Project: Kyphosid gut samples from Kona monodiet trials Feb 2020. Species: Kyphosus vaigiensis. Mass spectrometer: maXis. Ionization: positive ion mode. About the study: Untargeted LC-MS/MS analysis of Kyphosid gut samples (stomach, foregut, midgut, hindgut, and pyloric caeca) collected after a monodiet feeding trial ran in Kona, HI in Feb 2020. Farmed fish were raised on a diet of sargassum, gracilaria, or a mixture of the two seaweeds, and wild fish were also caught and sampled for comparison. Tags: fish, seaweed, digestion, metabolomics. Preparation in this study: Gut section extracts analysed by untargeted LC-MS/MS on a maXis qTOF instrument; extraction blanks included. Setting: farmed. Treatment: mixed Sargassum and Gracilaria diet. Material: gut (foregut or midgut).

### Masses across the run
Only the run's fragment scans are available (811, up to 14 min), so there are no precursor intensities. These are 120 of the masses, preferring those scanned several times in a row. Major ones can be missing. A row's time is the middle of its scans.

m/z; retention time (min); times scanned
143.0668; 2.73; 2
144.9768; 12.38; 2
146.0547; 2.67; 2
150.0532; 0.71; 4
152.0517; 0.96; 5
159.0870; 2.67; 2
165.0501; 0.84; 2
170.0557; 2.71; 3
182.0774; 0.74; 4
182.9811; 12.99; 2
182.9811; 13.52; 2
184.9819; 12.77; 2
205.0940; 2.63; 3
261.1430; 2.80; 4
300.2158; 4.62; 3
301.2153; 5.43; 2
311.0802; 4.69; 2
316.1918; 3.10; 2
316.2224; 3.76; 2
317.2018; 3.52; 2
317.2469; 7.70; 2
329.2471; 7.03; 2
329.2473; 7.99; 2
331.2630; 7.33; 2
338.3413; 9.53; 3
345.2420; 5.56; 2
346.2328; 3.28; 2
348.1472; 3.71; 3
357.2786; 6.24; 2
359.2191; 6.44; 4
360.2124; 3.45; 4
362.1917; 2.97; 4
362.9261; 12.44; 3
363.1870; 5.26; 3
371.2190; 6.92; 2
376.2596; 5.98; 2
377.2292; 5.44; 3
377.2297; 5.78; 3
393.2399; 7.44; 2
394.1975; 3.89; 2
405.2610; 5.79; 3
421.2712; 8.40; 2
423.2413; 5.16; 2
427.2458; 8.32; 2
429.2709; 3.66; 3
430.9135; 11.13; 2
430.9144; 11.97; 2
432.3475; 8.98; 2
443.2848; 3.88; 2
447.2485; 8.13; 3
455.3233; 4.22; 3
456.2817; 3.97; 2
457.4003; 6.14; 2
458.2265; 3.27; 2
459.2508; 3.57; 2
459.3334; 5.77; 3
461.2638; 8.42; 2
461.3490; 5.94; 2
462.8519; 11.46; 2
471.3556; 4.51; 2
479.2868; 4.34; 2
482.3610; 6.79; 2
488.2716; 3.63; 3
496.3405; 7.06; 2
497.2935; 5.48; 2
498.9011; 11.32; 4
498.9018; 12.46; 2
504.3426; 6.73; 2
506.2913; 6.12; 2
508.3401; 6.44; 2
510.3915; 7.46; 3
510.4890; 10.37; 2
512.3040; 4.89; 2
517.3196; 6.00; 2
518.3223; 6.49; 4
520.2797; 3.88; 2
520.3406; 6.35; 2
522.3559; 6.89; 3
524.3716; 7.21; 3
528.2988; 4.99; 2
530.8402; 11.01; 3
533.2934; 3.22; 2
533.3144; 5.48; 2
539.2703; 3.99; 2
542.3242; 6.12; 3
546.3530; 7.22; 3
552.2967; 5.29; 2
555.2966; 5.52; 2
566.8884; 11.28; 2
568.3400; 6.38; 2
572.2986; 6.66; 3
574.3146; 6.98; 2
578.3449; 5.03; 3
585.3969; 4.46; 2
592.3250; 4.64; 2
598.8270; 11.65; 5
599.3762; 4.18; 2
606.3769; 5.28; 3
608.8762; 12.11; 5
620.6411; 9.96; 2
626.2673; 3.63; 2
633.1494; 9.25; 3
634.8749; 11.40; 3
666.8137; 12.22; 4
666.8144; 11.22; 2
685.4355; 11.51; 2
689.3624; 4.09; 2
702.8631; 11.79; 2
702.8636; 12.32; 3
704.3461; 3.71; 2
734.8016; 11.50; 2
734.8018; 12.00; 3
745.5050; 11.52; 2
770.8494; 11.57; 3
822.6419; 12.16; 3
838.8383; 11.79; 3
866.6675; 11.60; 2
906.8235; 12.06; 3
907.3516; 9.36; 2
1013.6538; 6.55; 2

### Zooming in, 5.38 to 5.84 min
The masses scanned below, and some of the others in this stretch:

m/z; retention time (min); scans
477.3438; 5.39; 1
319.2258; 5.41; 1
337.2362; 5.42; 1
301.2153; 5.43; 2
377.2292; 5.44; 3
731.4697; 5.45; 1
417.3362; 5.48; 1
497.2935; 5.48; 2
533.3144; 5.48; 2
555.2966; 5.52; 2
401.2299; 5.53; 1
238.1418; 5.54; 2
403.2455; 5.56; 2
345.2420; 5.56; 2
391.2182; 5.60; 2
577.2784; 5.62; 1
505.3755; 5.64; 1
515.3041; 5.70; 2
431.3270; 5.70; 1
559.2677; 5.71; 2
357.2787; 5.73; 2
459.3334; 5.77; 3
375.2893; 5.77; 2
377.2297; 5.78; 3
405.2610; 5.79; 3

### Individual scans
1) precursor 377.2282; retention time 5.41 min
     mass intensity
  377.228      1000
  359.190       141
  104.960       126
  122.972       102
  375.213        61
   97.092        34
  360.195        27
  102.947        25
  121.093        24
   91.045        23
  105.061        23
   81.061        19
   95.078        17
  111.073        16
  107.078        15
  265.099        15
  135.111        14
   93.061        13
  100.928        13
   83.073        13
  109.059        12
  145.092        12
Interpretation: Tentative composition C20H34NaO5+. A better scan would help confirm this.

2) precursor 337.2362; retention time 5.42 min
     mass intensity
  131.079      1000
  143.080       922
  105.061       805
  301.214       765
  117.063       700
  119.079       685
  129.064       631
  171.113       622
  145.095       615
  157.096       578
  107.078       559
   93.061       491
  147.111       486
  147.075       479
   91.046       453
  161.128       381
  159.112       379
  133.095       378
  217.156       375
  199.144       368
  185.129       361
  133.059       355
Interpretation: Tentative composition C20H33O4+. A better scan would help confirm this. Some main peaks are unassigned, so the spectrum may be mixed.

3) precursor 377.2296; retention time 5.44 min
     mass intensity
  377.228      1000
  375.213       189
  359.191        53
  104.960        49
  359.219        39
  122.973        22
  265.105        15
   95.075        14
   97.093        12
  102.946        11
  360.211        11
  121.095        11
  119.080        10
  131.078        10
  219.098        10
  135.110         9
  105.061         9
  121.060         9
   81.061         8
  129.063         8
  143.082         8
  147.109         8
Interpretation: Tentative composition C20H34NaO5+.

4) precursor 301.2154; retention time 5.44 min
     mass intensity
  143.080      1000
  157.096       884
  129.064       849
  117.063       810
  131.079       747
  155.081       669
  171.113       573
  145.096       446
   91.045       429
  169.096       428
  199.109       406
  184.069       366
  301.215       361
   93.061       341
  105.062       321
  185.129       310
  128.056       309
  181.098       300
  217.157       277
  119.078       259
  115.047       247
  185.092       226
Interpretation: Tentative composition C20H29O2+. Some main peaks are unassigned, so the spectrum may be mixed.

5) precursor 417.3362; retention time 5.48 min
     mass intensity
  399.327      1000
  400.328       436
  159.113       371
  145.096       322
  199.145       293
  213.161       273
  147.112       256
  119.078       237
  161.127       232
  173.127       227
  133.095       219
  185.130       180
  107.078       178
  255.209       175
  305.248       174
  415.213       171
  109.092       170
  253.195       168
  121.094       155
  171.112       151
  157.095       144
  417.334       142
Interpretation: The ion is C27H45O3+. Some main peaks are unassigned, so the spectrum may be mixed.

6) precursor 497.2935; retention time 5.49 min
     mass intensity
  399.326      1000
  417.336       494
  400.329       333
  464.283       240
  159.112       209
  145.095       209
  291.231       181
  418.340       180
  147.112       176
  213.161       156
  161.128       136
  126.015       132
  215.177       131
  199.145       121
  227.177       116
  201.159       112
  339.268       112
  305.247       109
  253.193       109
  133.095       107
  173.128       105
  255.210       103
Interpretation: The ion is C27H45O6S+. A better scan would help confirm this. Some main peaks are unassigned, so the spectrum may be mixed.

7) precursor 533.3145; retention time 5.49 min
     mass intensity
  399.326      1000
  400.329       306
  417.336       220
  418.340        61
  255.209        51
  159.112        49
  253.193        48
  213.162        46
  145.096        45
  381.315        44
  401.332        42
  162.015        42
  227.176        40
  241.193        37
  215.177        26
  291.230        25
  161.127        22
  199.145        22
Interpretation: Tentative composition C27H49O8S+. Another ion of the same compound would help confirm this.

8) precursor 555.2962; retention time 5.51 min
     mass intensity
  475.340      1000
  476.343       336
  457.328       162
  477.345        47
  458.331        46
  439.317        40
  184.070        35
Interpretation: Likely formula C27H48O8S ([M+Na]+, ion C27H48NaO8S+). Confidence 1.00. Class: Steroids and steroid derivatives.
Peak assignments:
  457.328 = C27H46NaO4+ (loss of H2O4S)
  475.340 = C27H48NaO5+ (loss of SO3)

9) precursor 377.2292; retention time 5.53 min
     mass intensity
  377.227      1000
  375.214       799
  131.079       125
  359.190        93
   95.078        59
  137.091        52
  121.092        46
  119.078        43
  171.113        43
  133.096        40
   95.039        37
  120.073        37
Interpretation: Ranked ion formulas (unconfirmed): C17H33N2O7+, score 0.09.

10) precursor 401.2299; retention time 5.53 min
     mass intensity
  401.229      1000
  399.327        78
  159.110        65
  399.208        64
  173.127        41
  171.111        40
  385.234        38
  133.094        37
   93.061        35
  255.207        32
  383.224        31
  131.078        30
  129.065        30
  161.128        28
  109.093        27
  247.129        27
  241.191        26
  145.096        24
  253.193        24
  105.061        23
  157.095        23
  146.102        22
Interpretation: Tentative composition C22H34NaO5+. A better scan would help confirm this.

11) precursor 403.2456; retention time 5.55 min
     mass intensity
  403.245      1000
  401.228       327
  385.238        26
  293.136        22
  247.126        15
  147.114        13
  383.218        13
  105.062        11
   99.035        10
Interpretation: Likely formula C22H36O5 ([M+Na]+, ion C22H36NaO5+).

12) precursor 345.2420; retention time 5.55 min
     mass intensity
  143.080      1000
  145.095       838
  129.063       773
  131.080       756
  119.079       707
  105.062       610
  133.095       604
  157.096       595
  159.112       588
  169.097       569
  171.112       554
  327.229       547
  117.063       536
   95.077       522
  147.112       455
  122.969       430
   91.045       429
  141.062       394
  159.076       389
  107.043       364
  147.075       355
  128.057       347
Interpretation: The ion is C22H33O3+. A better scan would help confirm this. Some main peaks are unassigned, so the spectrum may be mixed.

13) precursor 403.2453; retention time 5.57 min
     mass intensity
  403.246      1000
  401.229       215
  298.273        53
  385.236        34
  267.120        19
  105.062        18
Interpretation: Likely formula C22H36O5 ([M+Na]+, ion C22H36NaO5+).

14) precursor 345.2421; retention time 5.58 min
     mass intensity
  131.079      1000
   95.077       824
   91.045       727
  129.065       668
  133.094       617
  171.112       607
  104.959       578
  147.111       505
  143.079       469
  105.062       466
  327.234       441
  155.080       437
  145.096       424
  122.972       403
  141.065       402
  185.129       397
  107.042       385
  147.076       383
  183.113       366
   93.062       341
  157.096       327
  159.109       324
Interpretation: The ion is C22H33O3+. A better scan would help confirm this. Some main peaks are unassigned, so the spectrum may be mixed.

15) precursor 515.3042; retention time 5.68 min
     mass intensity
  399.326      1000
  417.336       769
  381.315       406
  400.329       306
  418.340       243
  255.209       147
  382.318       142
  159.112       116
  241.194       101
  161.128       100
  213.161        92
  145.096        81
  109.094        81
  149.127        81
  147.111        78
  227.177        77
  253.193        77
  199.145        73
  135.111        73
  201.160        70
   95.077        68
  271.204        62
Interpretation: The ion is C27H47O7S+. A better scan would help confirm this.

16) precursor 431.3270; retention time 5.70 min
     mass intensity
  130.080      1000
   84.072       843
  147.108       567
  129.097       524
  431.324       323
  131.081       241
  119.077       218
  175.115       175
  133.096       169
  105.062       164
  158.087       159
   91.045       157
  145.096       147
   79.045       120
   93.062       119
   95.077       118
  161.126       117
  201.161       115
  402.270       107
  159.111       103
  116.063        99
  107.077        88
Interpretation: Tentative composition C26H43N2O3+. A better scan would help confirm this. Some main peaks are unassigned, so the spectrum may be mixed.

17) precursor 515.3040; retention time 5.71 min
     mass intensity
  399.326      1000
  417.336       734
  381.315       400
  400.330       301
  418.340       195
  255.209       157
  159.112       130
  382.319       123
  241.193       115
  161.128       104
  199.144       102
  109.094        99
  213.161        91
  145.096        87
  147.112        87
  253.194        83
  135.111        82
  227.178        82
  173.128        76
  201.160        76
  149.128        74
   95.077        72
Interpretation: The ion is C27H47O7S+. A better scan would help confirm this.

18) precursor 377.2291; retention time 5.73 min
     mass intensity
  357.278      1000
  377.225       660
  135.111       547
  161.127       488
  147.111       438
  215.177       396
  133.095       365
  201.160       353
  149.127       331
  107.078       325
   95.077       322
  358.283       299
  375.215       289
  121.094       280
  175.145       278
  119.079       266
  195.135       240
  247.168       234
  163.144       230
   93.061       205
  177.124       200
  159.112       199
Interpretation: Neutral losses: C6H10O5 to 215.177. Small ions: 163.144 C7H19N2O2+.

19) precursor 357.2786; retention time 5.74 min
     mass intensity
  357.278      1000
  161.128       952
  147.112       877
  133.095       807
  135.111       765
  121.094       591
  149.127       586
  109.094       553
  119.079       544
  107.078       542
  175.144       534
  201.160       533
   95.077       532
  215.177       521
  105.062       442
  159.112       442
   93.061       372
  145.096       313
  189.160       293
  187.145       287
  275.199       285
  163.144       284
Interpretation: Unknown.

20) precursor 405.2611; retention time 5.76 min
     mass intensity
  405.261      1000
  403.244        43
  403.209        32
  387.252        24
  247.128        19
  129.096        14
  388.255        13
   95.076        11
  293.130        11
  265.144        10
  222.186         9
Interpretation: The ion is C22H38NaO5+.

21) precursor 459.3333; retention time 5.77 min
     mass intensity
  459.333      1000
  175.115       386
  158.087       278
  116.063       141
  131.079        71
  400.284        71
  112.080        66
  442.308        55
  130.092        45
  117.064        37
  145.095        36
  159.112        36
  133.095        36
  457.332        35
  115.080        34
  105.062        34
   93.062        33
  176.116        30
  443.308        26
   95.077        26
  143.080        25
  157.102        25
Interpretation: Tentative composition C26H43N4O3+.

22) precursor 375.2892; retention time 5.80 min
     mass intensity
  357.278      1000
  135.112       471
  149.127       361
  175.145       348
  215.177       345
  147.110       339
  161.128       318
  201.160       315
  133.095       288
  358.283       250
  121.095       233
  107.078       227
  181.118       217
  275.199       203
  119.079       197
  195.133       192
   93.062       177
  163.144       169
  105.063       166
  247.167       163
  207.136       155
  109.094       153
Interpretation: The ion is C24H39O3+. Some main peaks are unassigned, so the spectrum may be mixed.

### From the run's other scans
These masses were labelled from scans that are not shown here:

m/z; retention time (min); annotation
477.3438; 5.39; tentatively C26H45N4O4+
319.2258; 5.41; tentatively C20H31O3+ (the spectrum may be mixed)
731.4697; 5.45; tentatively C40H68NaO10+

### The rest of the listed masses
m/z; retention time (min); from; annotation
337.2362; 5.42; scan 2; tentatively C20H33O4+ (the spectrum may be mixed)
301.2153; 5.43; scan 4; tentatively C20H29O2+ (the spectrum may be mixed)
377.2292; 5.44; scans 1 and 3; tentatively C20H34NaO5+
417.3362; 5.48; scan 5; probably C27H45O3+ (the spectrum may be mixed)
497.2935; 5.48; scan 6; probably C27H45O6S+ (the spectrum may be mixed)
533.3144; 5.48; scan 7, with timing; probably [M+H]+ of the molecule that gives 555.2966 (C27H48O8S)
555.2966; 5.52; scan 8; probably C27H48O8S [M+Na]+
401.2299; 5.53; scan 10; tentatively C22H34NaO5+
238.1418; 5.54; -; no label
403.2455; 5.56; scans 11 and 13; probably C22H36O5 [M+Na]+
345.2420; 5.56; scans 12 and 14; probably C22H33O3+ (the spectrum may be mixed)
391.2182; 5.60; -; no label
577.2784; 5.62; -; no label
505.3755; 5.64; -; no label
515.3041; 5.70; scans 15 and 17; probably C27H47O7S+
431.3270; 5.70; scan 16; tentatively C26H43N2O3+ (the spectrum may be mixed)
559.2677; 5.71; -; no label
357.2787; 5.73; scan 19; no label
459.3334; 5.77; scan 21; tentatively C26H43N4O3+
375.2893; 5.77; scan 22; probably C24H39O3+ (the spectrum may be mixed)
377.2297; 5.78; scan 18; no label
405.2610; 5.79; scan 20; probably C22H38NaO5+

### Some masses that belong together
- At 5.52 min, 2 masses probably come from one molecule, C27H48O8S: 555.2966 [M+Na]+ and 533.3144 [M+H]+.